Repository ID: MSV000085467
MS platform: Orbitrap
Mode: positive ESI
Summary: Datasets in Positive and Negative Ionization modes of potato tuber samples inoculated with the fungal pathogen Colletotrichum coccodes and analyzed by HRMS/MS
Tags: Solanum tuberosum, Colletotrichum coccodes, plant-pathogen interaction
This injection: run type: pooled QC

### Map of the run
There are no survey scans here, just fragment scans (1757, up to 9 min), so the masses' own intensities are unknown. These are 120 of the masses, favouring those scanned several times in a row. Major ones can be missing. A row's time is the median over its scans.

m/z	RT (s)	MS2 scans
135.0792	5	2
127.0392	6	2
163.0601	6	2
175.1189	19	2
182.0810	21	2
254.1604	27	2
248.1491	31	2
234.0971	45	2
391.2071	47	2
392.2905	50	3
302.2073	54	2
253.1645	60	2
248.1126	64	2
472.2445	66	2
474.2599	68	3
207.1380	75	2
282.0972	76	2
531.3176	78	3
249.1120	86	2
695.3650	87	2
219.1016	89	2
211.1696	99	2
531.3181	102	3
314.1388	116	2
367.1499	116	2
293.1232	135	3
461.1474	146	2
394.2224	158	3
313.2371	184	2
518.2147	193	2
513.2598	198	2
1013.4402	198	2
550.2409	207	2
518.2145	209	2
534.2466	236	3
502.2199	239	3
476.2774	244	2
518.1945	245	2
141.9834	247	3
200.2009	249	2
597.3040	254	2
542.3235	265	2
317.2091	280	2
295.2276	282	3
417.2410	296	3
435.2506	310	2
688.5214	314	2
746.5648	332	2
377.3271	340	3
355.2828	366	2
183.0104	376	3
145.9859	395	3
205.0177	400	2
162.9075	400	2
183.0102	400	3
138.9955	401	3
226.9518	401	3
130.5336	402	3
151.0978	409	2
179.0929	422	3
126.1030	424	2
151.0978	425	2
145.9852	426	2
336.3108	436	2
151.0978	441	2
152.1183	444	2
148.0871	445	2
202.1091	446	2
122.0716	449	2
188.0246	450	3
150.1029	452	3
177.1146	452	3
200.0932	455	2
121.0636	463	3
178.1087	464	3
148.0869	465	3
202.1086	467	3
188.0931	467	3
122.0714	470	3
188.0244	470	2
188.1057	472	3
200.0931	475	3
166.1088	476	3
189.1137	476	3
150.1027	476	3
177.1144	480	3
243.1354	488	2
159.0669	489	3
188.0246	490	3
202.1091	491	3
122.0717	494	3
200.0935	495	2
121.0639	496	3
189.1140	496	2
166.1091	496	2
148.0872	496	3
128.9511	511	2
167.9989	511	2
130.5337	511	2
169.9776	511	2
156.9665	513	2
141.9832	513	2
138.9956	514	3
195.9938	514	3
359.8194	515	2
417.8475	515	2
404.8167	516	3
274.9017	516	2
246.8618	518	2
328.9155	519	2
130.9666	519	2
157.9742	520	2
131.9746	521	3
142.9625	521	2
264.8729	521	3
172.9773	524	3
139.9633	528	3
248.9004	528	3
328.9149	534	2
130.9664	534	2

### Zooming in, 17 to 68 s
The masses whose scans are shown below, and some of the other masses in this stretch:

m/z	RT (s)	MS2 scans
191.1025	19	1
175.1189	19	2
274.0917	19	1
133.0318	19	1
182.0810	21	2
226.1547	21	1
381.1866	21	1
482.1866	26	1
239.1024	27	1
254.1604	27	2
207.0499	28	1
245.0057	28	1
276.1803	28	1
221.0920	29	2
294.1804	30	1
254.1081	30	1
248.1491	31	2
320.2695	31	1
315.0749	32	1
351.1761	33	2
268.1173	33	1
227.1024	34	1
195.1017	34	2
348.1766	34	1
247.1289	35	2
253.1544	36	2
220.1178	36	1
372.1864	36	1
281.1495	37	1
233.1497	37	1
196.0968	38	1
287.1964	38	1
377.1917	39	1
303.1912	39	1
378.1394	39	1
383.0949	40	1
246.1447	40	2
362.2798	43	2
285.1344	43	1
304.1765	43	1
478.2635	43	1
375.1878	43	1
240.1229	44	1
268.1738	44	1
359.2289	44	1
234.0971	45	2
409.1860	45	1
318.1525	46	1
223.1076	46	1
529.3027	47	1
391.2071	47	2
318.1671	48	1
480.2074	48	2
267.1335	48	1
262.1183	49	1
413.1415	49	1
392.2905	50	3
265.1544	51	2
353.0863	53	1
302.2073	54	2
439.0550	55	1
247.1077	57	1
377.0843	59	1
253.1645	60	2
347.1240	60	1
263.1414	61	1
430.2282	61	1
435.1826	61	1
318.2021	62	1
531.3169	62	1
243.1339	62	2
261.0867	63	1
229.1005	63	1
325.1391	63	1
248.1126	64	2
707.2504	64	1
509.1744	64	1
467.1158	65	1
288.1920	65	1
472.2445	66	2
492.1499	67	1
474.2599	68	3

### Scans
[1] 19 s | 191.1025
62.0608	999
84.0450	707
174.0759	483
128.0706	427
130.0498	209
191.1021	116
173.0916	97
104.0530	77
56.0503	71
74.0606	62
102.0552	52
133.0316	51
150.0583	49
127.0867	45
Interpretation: Tentatively n5-(2-hydroxyethyl)-l-glutamine, NC(CCC(=O)NCCO)C(=O)O (C7H14N2O4, [M+H]+). (p = 0.63).
Structure candidates for C7H14N2O4 [M+H]+, most likely first: n5-(2-hydroxyethyl)-l-glutamine, NC(CCC(=O)NCCO)C(=O)O 0.63 | 2-amino-5-(2-aminoethoxy)-5-oxopentanoic acid, NCCOC(=O)CCC(N)C(=O)O 0.12 | not listed 0.25
Peak assignments: m/z 56.0503 C3H6N+ | m/z 62.0608 C2H8NO+ | m/z 74.0606 C3H8NO+ | m/z 84.0450 C4H6NO+ | m/z 102.0552 C4H8NO2+ (C3H7NO2 lost) | m/z 127.0867 C6H11N2O+ (CH2O2 + H2O lost) | m/z 128.0706 C6H10NO2+ (CH5NO2 lost) | m/z 130.0498 C5H8NO3+ (C2H7NO lost) | m/z 173.0916 C7H13N2O3+ (H2O lost) | m/z 174.0759 C7H12NO4+ (NH3 lost) | m/z 191.1021 C7H15N2O4+ (precursor)

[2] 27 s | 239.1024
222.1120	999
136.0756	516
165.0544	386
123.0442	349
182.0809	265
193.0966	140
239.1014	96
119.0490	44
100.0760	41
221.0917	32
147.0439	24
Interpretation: [M+H]+ of C11H14N2O4: Gly-Tyr, NCC(=O)NC(Cc1ccc(O)cc1)C(=O)O, or an isomer much like it. (p = 0.97).
Peak assignments: m/z 100.0760 C5H10NO+ | m/z 119.0490 C8H7O+ | m/z 123.0442 C7H7O2+ | m/z 136.0756 C8H10NO+ | m/z 165.0544 C9H9O3+ (C2H6N2O lost) | m/z 182.0809 C9H12NO3+ (C2H3NO lost) | m/z 193.0966 C10H13N2O2+ (CH2O2 lost) | m/z 239.1014 C11H15N2O4+ (precursor)

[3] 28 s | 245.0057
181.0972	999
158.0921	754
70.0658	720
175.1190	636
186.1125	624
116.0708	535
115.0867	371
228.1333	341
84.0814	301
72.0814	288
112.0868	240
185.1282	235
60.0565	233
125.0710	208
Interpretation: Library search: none. No confident formula.

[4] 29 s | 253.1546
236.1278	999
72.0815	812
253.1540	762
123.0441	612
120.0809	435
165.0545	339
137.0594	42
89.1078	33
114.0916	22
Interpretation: Likely N-(4-aminobutyl)-3-(3,4-dihydroxyphenyl)propanimidic acid, NCCCCNC(=O)CCc1ccc(O)c(O)c1 (C13H20N2O3, [M+H]+). (p = 0.76).
Structure candidates for C13H20N2O3 [M+H]+, most likely first: N-(4-aminobutyl)-3-(3,4-dihydroxyphenyl)propanimidic acid, NCCCCNC(=O)CCc1ccc(O)c(O)c1 0.76 | not listed 0.24
Peak assignments: m/z 72.0815 C4H10N+ (piece *CCCCN) | m/z 120.0809 C8H10N+ | m/z 123.0441 C7H7O2+ (piece *Cc1ccc(O)c(O)c1) | m/z 137.0594 C8H9O2+ (piece *CCc1ccc(O)c(O)c1) | m/z 165.0545 C9H9O3+ (piece *C(=O)CCc1ccc(O)c(O)c1) | m/z 236.1278 C13H18NO3+ (NH3 lost) | m/z 253.1540 C13H21N2O3+ (precursor)

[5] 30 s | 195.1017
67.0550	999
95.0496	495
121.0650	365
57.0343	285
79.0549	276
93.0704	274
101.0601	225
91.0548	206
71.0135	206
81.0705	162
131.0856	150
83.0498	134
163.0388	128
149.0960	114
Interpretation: C11H15O3+; most likely C11H14O3 as [M+H]+. No structure assigned. (p = 0.76).
Peak assignments: m/z 57.0343 C3H5O+ | m/z 67.0550 C5H7+ | m/z 71.0135 C3H3O2+ | m/z 79.0549 C6H7+ | m/z 81.0705 C6H9+ | m/z 83.0498 C5H7O+ | m/z 91.0548 C7H7+ | m/z 93.0704 C7H9+ | m/z 95.0496 C6H7O+ | m/z 101.0601 C5H9O2+ (C6H6O lost) | m/z 121.0650 C8H9O+ (C3H6O2 lost) | m/z 131.0856 C10H11+ (CH2O2 + H2O lost) | m/z 149.0960 C10H13O+ (CH2O2 lost)

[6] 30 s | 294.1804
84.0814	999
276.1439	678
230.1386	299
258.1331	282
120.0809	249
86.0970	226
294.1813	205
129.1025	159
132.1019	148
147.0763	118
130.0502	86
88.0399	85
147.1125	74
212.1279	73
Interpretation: C15H24N3O3+; most likely C15H23N3O3 as [M+H]+. No structure assigned. (p = 0.88).
Structure candidates for C15H23N3O3 [M+H]+, most likely first: Lysylphenylalanine, NCCCCC(N)C(=O)NC(Cc1ccccc1)C(=O)O 0.47 | phenylalanyllysine, NCCCCC(NC(=O)C(N)Cc1ccccc1)C(=O)O 0.06 | not listed 0.47
Peak assignments: m/z 84.0814 C5H10N+ | m/z 86.0970 C5H12N+ | m/z 88.0399 C3H6NO2+ | m/z 120.0809 C8H10N+ | m/z 129.1025 C6H13N2O+ | m/z 130.0502 C5H8NO3+ | m/z 132.1019 C6H14NO2+ | m/z 147.0763 C5H11N2O3+ | m/z 147.1125 C6H15N2O2+ | m/z 212.1279 C11H18NO3+ (C4H6N2 lost) | m/z 294.1813 C15H24N3O3+ (precursor)

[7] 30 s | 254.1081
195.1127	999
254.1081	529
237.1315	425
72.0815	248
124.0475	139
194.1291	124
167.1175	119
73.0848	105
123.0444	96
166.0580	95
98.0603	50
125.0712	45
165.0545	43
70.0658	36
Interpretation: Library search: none. No confident formula. By mass alone: 72.0815 C4H10N+.

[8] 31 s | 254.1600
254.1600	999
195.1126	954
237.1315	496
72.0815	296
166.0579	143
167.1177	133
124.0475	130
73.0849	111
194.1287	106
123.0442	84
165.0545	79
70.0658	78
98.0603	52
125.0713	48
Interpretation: Ion formula probably C10H24NO6+. This spectrum alone may not be enough to confirm it.

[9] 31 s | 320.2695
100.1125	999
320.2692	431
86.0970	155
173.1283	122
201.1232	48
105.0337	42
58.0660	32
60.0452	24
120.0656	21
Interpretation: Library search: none. Tentative formulas, best first: C19H34N3O+ 0.47. By mass alone: 100.1125 C6H14N+, 86.0970 C5H12N+. Often a marker: 86.0970 (leucine or isoleucine immonium); isomers are possible.

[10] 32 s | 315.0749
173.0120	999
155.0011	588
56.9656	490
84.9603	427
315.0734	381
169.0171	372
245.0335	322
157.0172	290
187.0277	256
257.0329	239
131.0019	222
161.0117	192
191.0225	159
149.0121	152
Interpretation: Likely calcium adduct ion: CaC12H19O7+. (p = 0.70)

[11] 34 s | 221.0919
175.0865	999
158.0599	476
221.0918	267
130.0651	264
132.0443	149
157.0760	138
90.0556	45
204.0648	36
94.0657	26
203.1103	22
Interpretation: Tentatively Oxindolylalanine, NC(CC1C(=O)Nc2ccccc21)C(=O)O (C11H12N2O3, [M+H]+). (p = 0.64). Likely class: Indoles and derivatives.
Structure candidates for C11H12N2O3 [M+H]+, most likely first: Oxindolylalanine, NC(CC1C(=O)Nc2ccccc21)C(=O)O 0.64 | O=C(O)C1CC2c3ccccc3NOC2N1 0.04 | 2-(3-amino-2-oxo-3,4-dihydro-1H-quinolin-4-yl)acetic acid, NC1C(=O)Nc2ccccc2C1CC(=O)O 0.04 | O=C(O)C1CC2(O)c3ccccc3NC2N1 0.03 | not listed 0.25
Peak assignments: m/z 90.0556 C3H8NO2+ | m/z 130.0651 C9H8N+ (C2H5NO3 lost) | m/z 132.0443 C8H6NO+ (C3H7NO2 lost) | m/z 157.0760 C10H9N2+ (CH2O2 + H2O lost) | m/z 158.0599 C10H8NO+ (CH5NO2 lost) | m/z 175.0865 C10H11N2O+ (CH2O2 lost) | m/z 221.0918 C11H13N2O3+ (precursor)

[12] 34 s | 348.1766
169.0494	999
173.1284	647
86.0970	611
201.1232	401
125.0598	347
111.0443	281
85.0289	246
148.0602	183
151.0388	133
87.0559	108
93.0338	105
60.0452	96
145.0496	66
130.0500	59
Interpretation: C14H26N3O7+; most likely C14H25N3O7 as [M+H]+. No structure assigned. A better scan would help confirm this. (p = 0.85).
Structure candidates for C14H25N3O7 [M+H]+, most likely first: Leu-Ser-Glu, CC(C)CC(N)C(=O)NC(CO)C(=O)NC(CCC(=O)O)C(=O)O 0.14 | not listed 0.86
Peak assignments: m/z 60.0452 C2H6NO+ | m/z 85.0289 C4H5O2+ | m/z 86.0970 C5H12N+ | m/z 87.0559 C3H7N2O+ | m/z 93.0338 C6H5O+ | m/z 111.0443 C6H7O2+ | m/z 125.0598 C7H9O2+ | m/z 130.0500 C5H8NO3+ | m/z 145.0496 C6H9O4+ | m/z 148.0602 C5H10NO4+ | m/z 151.0388 C8H7O3+ | m/z 169.0494 C8H9O4+ | m/z 173.1284 C8H17N2O2+ | m/z 201.1232 C9H17N2O3+

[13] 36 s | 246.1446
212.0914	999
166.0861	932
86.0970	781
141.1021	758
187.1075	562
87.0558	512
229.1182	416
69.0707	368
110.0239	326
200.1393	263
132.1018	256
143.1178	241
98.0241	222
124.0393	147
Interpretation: C10H20N3O4+; most likely C10H19N3O4 as [M+H]+. No structure assigned. (p = 1.00). Likely class: Carboxylic acids and derivatives.
Structure candidates for C10H19N3O4 [M+H]+, most likely first: Asparaginyl-Isoleucine, CCC(C)C(NC(=O)C(N)CC(N)=O)C(=O)O 0.18 | Asn-Leu, CC(C)CC(NC(=O)C(N)CC(N)=O)C(=O)O 0.04 | not listed 0.78
Peak assignments: m/z 69.0707 C5H9+ | m/z 86.0970 C5H12N+ | m/z 87.0558 C3H7N2O+ | m/z 98.0241 C4H4NO2+ | m/z 110.0239 C5H4NO2+ | m/z 124.0393 C6H6NO2+ | m/z 132.1018 C6H14NO2+ | m/z 141.1021 C7H13N2O+ | m/z 143.1178 C7H15N2O+ | m/z 166.0861 C9H12NO2+ | m/z 187.1075 C8H15N2O3+ (C2H5NO lost) | m/z 200.1393 C9H18N3O2+ (CH2O2 lost) | m/z 229.1182 C10H17N2O4+ (NH3 lost)

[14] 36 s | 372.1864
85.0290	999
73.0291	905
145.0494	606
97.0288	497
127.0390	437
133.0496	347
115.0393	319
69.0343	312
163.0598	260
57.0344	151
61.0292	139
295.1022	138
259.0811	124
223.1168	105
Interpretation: Tentatively CCCOC1OC(COC2OCC(O)C(O)C2O)C(O)C(O)C1O or a related isomer (C14H26O10, [M+NH4]+). (p = 0.50).
Structure candidates for C14H26O10 [M+NH4]+, most likely first: CCCOC1OC(COC2OCC(O)C(O)C2O)C(O)C(O)C1O 0.25 | CC(C)OC1OC(COC2OCC(O)C(O)C2O)C(O)C(O)C1O 0.04 | not listed 0.71
Peak assignments: m/z 57.0344 C3H5O+ | m/z 61.0292 C2H5O2+ | m/z 69.0343 C4H5O+ | m/z 73.0291 C3H5O2+ | m/z 85.0290 C4H5O2+ | m/z 97.0288 C5H5O2+ | m/z 115.0393 C5H7O3+ | m/z 127.0390 C6H7O3+ | m/z 133.0496 C5H9O4+ | m/z 145.0494 C6H9O4+ | m/z 163.0598 C6H11O5+ | m/z 259.0811 C11H15O7+ | m/z 295.1022 C11H19O9+

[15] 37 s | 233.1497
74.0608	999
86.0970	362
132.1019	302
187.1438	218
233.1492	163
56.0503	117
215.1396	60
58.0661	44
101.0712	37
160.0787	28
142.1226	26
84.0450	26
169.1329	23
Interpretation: C10H21N2O4+; most likely C10H20N2O4 as [M+H]+. No structure assigned. (p = 0.99). Likely class: Carboxylic acids and derivatives.
Peak assignments: m/z 56.0503 C3H6N+ | m/z 58.0661 C3H8N+ | m/z 74.0608 C3H8NO+ | m/z 86.0970 C5H12N+ | m/z 132.1019 C6H14NO2+ | m/z 187.1438 C9H19N2O2+ (CH2O2 lost) | m/z 215.1396 C10H19N2O3+ (H2O lost) | m/z 233.1492 C10H21N2O4+ (precursor)

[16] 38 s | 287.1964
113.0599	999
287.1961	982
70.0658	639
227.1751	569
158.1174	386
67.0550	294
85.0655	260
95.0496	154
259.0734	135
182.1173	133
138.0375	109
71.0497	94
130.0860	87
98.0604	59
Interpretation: Ion formula probably C14H27N2O4+. (p = 0.82).
Peak assignments: m/z 67.0550 C5H7+ | m/z 70.0658 C4H8N+ | m/z 71.0497 C4H7O+ | m/z 85.0655 C5H9O+ | m/z 95.0496 C6H7O+ | m/z 98.0604 C5H8NO+ | m/z 113.0599 C6H9O2+ | m/z 130.0860 C6H12NO2+ | m/z 158.1174 C8H16NO2+ | m/z 182.1173 C10H16NO2+ | m/z 227.1751 C12H23N2O2+ (C2H4O2 lost) | m/z 287.1961 C14H27N2O4+ (precursor)

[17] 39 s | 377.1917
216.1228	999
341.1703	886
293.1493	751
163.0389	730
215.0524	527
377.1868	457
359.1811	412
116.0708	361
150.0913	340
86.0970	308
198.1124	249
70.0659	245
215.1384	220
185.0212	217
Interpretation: C16H29N2O8+; most likely C16H28N2O8 as [M+H]+. No structure assigned. (p = 0.88).
Structure candidates for C16H28N2O8 [M+H]+, most likely first: CC(C)C(NCC(=O)C(O)C(O)C(O)CO)C(=O)N1CCCC1C(=O)O (in silico) 0.09 | CC(C)C(NCC1(O)OC(CO)C(O)C1O)C(=O)N1CCCC1C(=O)O (in silico) 0.05 | not listed 0.86
Peak assignments: m/z 70.0659 C4H8N+ | m/z 86.0970 C5H12N+ | m/z 116.0708 C5H10NO2+ | m/z 150.0913 C9H12NO+ | m/z 163.0389 C9H7O3+ | m/z 198.1124 C10H16NO3+ | m/z 215.1384 C10H19N2O3+ | m/z 216.1228 C10H18NO4+ | m/z 293.1493 C15H21N2O4+ | m/z 341.1703 C16H25N2O6+ (2 H2O lost) | m/z 359.1811 C16H27N2O7+ (H2O lost)

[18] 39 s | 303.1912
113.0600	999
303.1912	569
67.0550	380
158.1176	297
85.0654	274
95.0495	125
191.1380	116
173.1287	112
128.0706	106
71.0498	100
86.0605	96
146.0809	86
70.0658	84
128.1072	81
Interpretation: Ion formula probably C14H27N2O5+. This spectrum alone may not be enough to confirm it. (p = 0.69).
Peak assignments: m/z 67.0550 C5H7+ | m/z 70.0658 C4H8N+ | m/z 71.0498 C4H7O+ | m/z 85.0654 C5H9O+ | m/z 86.0605 C4H8NO+ | m/z 95.0495 C6H7O+ | m/z 113.0600 C6H9O2+ | m/z 128.0706 C6H10NO2+ | m/z 128.1072 C7H14NO+ | m/z 146.0809 C6H12NO3+ | m/z 158.1176 C8H16NO2+ | m/z 173.1287 C8H17N2O2+ | m/z 303.1912 C14H27N2O5+ (precursor)

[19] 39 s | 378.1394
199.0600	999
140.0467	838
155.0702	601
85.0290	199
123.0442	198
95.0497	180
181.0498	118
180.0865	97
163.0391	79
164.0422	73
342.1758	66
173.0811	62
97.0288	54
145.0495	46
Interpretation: [M+NH4]+ of C15H20O10: Glucosyringic acid, COc1cc(C(=O)O)cc(OC)c1OC1OC(CO)C(O)C(O)C1O, or an isomer much like it. (p = 0.91). Likely class: Tannins.
Structure candidates for C15H20O10 [M+NH4]+, most likely first: Glucosyringic acid, COc1cc(C(=O)O)cc(OC)c1OC1OC(CO)C(O)C(O)C1O 0.39 | Benzoic acid + 1O, 2MeO, O-Hex, COc1cc(C(=O)OC2OC(CO)C(O)C(O)C2O)cc(OC)c1O 0.12 | not listed 0.49
Peak assignments: m/z 85.0290 C4H5O2+ | m/z 95.0497 C6H7O+ | m/z 97.0288 C5H5O2+ | m/z 123.0442 C7H7O2+ | m/z 140.0467 C7H8O3+• | m/z 145.0495 C6H9O4+ | m/z 155.0702 C8H11O3+ | m/z 163.0391 C9H7O3+ | m/z 173.0811 C8H13O4+ | m/z 180.0865 C6H14NO5+ | m/z 181.0498 C9H9O4+ | m/z 199.0600 C9H11O5+

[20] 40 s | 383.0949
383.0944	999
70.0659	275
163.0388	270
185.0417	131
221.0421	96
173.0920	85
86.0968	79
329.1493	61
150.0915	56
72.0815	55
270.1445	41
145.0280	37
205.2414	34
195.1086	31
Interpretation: Comes out with scan 19, and together they fit one molecule, C15H20O10, as [M+NH4]+ there and [M+Na]+ here. From this scan alone: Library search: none. Tentative formulas, best first: C14H19N6O3S2+ 0.24. Precursor loses C6H10O5 to 221.0421. By mass alone: 173.0920 C7H13N2O3+, 150.0915 C9H12NO+, 86.0968 C5H12N+, 72.0815 C4H10N+, 70.0659 C4H8N+. Often a marker: 86.0968 (leucine or isoleucine immonium), 70.0659 (proline immonium); isomers are possible.

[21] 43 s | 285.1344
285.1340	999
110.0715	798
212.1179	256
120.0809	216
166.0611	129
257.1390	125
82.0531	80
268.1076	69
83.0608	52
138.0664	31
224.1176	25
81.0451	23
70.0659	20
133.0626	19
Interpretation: Likely CYCLO(-HIS-PHE), O=C1NC(Cc2cnc[nH]2)C(=O)NC1Cc1ccccc1 or a close isomer (C15H16N4O2, [M+H]+). (p = 0.71).
Peak assignments: m/z 83.0608 C4H7N2+ | m/z 110.0715 C5H8N3+ | m/z 120.0809 C8H10N+ | m/z 166.0611 C7H8N3O2+ | m/z 212.1179 C13H14N3+ (C2H3NO2 lost) | m/z 257.1390 C14H17N4O+ (CO lost) | m/z 268.1076 C15H14N3O2+ (NH3 lost) | m/z 285.1340 C15H17N4O2+ (precursor)

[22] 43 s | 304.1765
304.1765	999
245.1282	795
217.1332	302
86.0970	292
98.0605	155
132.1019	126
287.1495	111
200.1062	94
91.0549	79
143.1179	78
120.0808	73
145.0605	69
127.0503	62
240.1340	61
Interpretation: Likely N=C(N)NCCCC1NC(=O)C(Cc2ccccc2)NC1=O or a close isomer (C15H21N5O2, [M+H]+). (p = 0.72).
Peak assignments: m/z 86.0970 C5H12N+ | m/z 91.0549 C7H7+ | m/z 98.0605 C5H8NO+ | m/z 120.0808 C8H10N+ | m/z 127.0503 C5H7N2O2+ | m/z 132.1019 C6H14NO2+ | m/z 143.1179 C7H15N2O+ | m/z 217.1332 C13H17N2O+ (C2H5N3O lost) | m/z 245.1282 C14H17N2O2+ (CH5N3 lost) | m/z 287.1495 C15H19N4O2+ (NH3 lost) | m/z 304.1765 C15H22N5O2+ (precursor)

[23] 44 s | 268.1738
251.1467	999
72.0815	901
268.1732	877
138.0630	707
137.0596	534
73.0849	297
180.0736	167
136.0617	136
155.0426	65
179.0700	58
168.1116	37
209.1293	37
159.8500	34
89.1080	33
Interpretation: Composition C14H23N2O3+; not identified further. What was isolated is the M+1 isotope of that ion.

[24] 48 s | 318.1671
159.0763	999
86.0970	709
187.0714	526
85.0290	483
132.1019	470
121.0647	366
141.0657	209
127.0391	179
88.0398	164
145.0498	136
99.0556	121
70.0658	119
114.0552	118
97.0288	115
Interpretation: C13H24N3O6+; most likely C13H23N3O6 as [M+H]+. No structure assigned. (p = 0.72).
Peak assignments: m/z 70.0658 C4H8N+ | m/z 85.0290 C4H5O2+ | m/z 86.0970 C5H12N+ | m/z 88.0398 C3H6NO2+ | m/z 97.0288 C5H5O2+ | m/z 99.0556 C4H7N2O+ | m/z 114.0552 C5H8NO2+ | m/z 121.0647 C8H9O+ | m/z 127.0391 C6H7O3+ | m/z 132.1019 C6H14NO2+ | m/z 141.0657 C6H9N2O2+ | m/z 145.0498 C6H9O4+ | m/z 159.0763 C6H11N2O3+ | m/z 187.0714 C7H11N2O4+

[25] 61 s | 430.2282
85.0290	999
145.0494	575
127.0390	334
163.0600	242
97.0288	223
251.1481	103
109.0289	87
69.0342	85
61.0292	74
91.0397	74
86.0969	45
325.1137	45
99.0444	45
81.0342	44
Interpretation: C17H36NO11+; most likely C17H32O11 as [M+NH4]+. No structure assigned. (p = 0.93).
Structure candidates for C17H32O11 [M+NH4]+, most likely first: CCCCCOC1OC(CO)C(OC2OC(CO)C(O)C(O)C2O)C(O)C1O 0.06 | CCCC(C)OC1OC(COC2OC(CO)C(O)C(O)C2O)C(O)C(O)C1O 0.04 | Isopentyl gentiobioside, CC(C)CCOC1OC(COC2OC(CO)C(O)C(O)C2O)C(O)C(O)C1O 0.03 | not listed 0.87
Peak assignments: m/z 61.0292 C2H5O2+ | m/z 69.0342 C4H5O+ | m/z 81.0342 C5H5O+ | m/z 85.0290 C4H5O2+ | m/z 91.0397 C3H7O3+ | m/z 97.0288 C5H5O2+ | m/z 99.0444 C5H7O2+ | m/z 109.0289 C6H5O2+ | m/z 127.0390 C6H7O3+ | m/z 145.0494 C6H9O4+ | m/z 163.0600 C6H11O5+ | m/z 251.1481 C11H23O6+

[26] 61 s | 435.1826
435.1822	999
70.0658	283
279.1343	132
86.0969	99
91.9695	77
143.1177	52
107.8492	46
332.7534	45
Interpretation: Comes out with scan 25, and together they fit one molecule, C17H32O11, as [M+NH4]+ there and [M+Na]+ here. From this scan alone: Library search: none. No confident formula. By mass alone: 86.0969 C5H12N+, 70.0658 C4H8N+. Often a marker: 86.0969 (leucine or isoleucine immonium), 70.0658 (proline immonium); isomers are possible.

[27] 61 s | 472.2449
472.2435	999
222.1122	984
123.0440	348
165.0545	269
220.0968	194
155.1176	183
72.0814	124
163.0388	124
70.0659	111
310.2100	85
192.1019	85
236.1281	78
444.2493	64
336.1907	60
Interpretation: C25H34N3O6+; most likely C25H33N3O6 as [M+H]+. No structure assigned. (p = 0.98).
Structure candidates for C25H33N3O6 [M+H]+, most likely first: O=C(C=Cc1ccc(O)c(O)c1)NCCCNCCCCNC(=O)CCc1ccc(O)c(O)c1 0.49 | NCCCNCCCCN(C(=O)C=Cc1ccc(O)c(O)c1)C(=O)CCc1ccc(O)c(O)c1 0.05 | O=C1CCc2cc(O)c(O)cc2C(c2ccc(O)c(O)c2)CC(=O)NCCCCNCCCN1 0.04 | not listed 0.42
Peak assignments: m/z 70.0659 C4H8N+ | m/z 72.0814 C4H10N+ | m/z 123.0440 C7H7O2+ | m/z 155.1176 C8H15N2O+ | m/z 163.0388 C9H7O3+ | m/z 165.0545 C9H9O3+ | m/z 192.1019 C11H14NO2+ | m/z 220.0968 C12H14NO3+ | m/z 222.1122 C12H16NO3+ | m/z 236.1281 C13H18NO3+ | m/z 336.1907 C17H26N3O4+ | m/z 444.2493 C24H34N3O5+ (CO lost) | m/z 472.2435 C25H34N3O6+ (precursor)

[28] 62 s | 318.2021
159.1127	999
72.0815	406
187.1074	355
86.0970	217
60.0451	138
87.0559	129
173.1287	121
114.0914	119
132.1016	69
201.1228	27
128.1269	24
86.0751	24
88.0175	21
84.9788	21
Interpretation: C14H28N3O5+; most likely C14H27N3O5 as [M+H]+. No structure assigned. (p = 0.99).
Structure candidates for C14H27N3O5 [M+H]+, most likely first: Ser-Val-Leu, CC(C)CC(NC(=O)C(NC(=O)C(N)CO)C(C)C)C(=O)O 0.15 | Ser-Val-Ile, CCC(C)C(NC(=O)C(NC(=O)C(N)CO)C(C)C)C(=O)O 0.12 | not listed 0.73
Peak assignments: m/z 60.0451 C2H6NO+ | m/z 72.0815 C4H10N+ | m/z 86.0970 C5H12N+ | m/z 87.0559 C3H7N2O+ | m/z 114.0914 C6H12NO+ | m/z 132.1016 C6H14NO2+ | m/z 159.1127 C7H15N2O2+ | m/z 173.1287 C8H17N2O2+ | m/z 187.1074 C8H15N2O3+

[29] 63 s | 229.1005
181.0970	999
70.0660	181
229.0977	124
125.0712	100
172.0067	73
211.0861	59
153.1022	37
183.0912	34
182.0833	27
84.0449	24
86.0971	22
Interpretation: Tentatively cyclo(methionylpropyl), CSCCC1NC(=O)C2CCCN2C1=O or a related isomer (C10H16N2O2S, [M+H]+). (p = 0.58).
Peak assignments: m/z 70.0660 C4H8N+ | m/z 125.0712 C6H9N2O+ | m/z 181.0970 C9H13N2O2+ (CH4S lost)

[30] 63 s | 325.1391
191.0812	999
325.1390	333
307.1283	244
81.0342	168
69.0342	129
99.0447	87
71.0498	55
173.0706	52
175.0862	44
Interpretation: Composition C15H21N2O6+; not identified further. (p = 1.00).
Peak assignments: m/z 69.0342 C4H5O+ | m/z 71.0498 C4H7O+ | m/z 81.0342 C5H5O+ | m/z 99.0447 C5H7O2+ | m/z 173.0706 C10H9N2O+ | m/z 175.0862 C10H11N2O+ | m/z 191.0812 C10H11N2O2+ | m/z 307.1283 C15H19N2O5+ (H2O lost) | m/z 325.1390 C15H21N2O6+ (precursor)

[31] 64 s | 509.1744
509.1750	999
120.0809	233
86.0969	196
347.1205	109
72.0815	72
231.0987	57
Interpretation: Composition C21H30N2NaO11+; not identified further. Another ion of the same compound would help confirm this. (p = 0.92).
Peak assignments: m/z 72.0815 C4H10N+ | m/z 86.0969 C5H12N+ | m/z 120.0809 C8H10N+ | m/z 347.1205 C15H20N2NaO6+ | m/z 509.1750 C21H30N2NaO11+ (precursor)

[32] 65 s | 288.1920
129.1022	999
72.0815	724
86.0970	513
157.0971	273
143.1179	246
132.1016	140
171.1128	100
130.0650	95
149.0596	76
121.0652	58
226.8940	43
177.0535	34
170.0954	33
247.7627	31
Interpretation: C13H26N3O4+; most likely C13H25N3O4 as [M+H]+. No structure assigned. (p = 0.97).
Structure candidates for C13H25N3O4 [M+H]+, most likely first: Gly-Val-Leu, CC(C)CC(NC(=O)C(NC(=O)CN)C(C)C)C(=O)O 0.32 | Gly-Val-Ile, CCC(C)C(NC(=O)C(NC(=O)CN)C(C)C)C(=O)O 0.07 | not listed 0.61
Peak assignments: m/z 72.0815 C4H10N+ | m/z 86.0970 C5H12N+ | m/z 121.0652 C8H9O+ | m/z 129.1022 C6H13N2O+ | m/z 130.0650 C9H8N+ | m/z 132.1016 C6H14NO2+ | m/z 143.1179 C7H15N2O+ | m/z 149.0596 C9H9O2+ | m/z 157.0971 C7H13N2O2+ | m/z 171.1128 C8H15N2O2+

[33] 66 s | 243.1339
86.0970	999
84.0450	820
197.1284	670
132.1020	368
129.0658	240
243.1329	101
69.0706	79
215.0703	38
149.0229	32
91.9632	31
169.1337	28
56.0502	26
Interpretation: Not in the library, but it fragments like Pyroglutamylvaline (CC(C)C(NC(=O)C1CCC(=O)N1)C(=O)O) offset by +14.0157 = +CH2. That gives C11H18N2O4 ([M+H]+). Likely change: one more CH2 (methylated form or homolog). The scaffold is a hypothesis.
Peak assignments: m/z 56.0502 C3H6N+ | m/z 69.0706 C5H9+ | m/z 84.0450 C4H6NO+ | m/z 86.0970 C5H12N+ | m/z 129.0658 C5H9N2O2+ | m/z 132.1020 C6H14NO2+ | m/z 169.1337 C9H17N2O+ (C2H2O3 lost) | m/z 197.1284 C10H17N2O2+ (CH2O2 lost) | m/z 243.1329 C11H19N2O4+ (precursor)

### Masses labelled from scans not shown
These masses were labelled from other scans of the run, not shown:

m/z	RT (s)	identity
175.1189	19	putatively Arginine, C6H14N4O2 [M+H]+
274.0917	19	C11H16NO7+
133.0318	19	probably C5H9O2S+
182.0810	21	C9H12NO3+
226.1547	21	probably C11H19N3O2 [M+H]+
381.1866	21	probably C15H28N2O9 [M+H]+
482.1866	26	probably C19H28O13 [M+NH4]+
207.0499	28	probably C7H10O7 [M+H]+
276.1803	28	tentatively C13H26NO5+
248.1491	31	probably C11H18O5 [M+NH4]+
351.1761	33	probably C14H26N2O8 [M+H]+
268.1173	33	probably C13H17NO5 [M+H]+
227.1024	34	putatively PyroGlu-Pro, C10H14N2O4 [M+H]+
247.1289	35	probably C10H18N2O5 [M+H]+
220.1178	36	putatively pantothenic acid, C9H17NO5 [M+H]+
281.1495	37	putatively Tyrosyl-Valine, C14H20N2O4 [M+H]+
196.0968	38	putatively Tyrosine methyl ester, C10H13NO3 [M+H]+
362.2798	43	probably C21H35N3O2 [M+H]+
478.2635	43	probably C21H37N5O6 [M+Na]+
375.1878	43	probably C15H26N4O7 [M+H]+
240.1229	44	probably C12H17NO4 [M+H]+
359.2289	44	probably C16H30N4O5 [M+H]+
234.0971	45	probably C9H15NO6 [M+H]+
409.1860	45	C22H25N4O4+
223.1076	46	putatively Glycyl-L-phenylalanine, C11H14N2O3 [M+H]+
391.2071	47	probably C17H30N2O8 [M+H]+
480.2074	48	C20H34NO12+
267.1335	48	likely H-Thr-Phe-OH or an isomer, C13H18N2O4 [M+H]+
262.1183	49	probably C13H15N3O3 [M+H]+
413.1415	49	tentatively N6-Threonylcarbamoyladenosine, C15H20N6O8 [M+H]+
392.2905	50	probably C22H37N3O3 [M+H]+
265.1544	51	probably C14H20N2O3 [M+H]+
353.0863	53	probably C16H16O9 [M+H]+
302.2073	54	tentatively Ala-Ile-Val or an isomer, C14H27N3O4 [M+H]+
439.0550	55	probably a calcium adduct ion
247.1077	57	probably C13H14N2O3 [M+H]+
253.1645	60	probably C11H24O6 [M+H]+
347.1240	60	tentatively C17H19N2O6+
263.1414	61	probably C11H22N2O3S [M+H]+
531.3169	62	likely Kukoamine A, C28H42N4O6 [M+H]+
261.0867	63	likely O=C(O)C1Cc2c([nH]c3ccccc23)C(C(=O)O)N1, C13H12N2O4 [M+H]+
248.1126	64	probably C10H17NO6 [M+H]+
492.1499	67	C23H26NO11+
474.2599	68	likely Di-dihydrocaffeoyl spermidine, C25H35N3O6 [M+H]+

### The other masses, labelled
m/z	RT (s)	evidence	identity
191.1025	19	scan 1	tentatively n5-(2-hydroxyethyl)-l-glutamine, C7H14N2O4 [M+H]+
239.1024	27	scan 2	Gly-Tyr or an isomer, C11H14N2O4 [M+H]+
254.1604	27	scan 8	tentatively C10H24NO6+
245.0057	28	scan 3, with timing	probably [M+K]+ of the molecule that gives 207.0499 (C7H10O7)
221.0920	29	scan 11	tentatively Oxindolylalanine, C11H12N2O3 [M+H]+
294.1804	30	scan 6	probably C15H23N3O3 [M+H]+
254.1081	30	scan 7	unlabelled
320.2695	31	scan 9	unlabelled
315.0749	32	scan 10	probably a calcium adduct ion
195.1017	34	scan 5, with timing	probably [M+H-2H2O]+ of the molecule that gives 248.1491 (C11H18O5)
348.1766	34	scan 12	probably C14H25N3O7 [M+H]+
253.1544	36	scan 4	likely N-(4-aminobutyl)-3-(3,4-dihydroxyphenyl)propanimidic acid, C13H20N2O3 [M+H]+
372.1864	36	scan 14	tentatively CCCOC1OC(COC2OCC(O)C(O)C2O)C(O)C(O)C1O or an isomer, C14H26O10 [M+NH4]+
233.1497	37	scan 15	probably C10H20N2O4 [M+H]+
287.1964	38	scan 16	tentatively C14H27N2O4+
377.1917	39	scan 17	probably C16H28N2O8 [M+H]+
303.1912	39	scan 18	tentatively C14H27N2O5+
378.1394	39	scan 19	Glucosyringic acid or an isomer, C15H20O10 [M+NH4]+
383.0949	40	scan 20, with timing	probably [M+Na]+ of the molecule that gives 378.1394 (Glucosyringic acid or an isomer)
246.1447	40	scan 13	probably C10H19N3O4 [M+H]+
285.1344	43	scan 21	likely CYCLO(-HIS-PHE) or an isomer, C15H16N4O2 [M+H]+
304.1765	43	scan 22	likely N=C(N)NCCCC1NC(=O)C(Cc2ccccc2)NC1=O or an isomer, C15H21N5O2 [M+H]+
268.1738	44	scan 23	perhaps an isotope peak of C14H23N2O3+
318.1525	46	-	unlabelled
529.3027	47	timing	probably [2M+H]+ of the molecule that gives 265.1544 (C14H20N2O3)
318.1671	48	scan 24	probably C13H23N3O6 [M+H]+
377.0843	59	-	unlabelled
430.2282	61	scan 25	probably C17H32O11 [M+NH4]+
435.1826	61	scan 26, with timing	probably [M+Na]+ of the molecule that gives 430.2282 (C17H32O11)
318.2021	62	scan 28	probably C14H27N3O5 [M+H]+
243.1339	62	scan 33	probably C11H18N2O4 [M+H]+
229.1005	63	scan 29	tentatively cyclo(methionylpropyl) or an isomer, C10H16N2O2S [M+H]+
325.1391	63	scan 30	C15H21N2O6+
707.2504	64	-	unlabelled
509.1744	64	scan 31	probably C21H30N2NaO11+
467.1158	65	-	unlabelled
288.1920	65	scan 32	probably C13H25N3O4 [M+H]+
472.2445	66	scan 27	probably C25H33N3O6 [M+H]+

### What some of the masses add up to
- At 28 s, 2 masses probably come from one molecule, C7H10O7: 207.0499 [M+H]+ and 245.0057 [M+K]+.
- At 31 s, 2 masses probably come from one molecule, C11H18O5: 248.1491 [M+NH4]+ and 195.1017 [M+H-2H2O]+.
- At 39 s, 2 masses probably come from one molecule, Glucosyringic acid or an isomer (C15H20O10): 378.1394 [M+NH4]+ and 383.0949 [M+Na]+.
- At 51 s, 2 masses probably come from one molecule, C14H20N2O3: 265.1544 [M+H]+ and 529.3027 [2M+H]+.
- At 61 s, 2 masses probably come from one molecule, C17H32O11: 430.2282 [M+NH4]+ and 435.1826 [M+Na]+.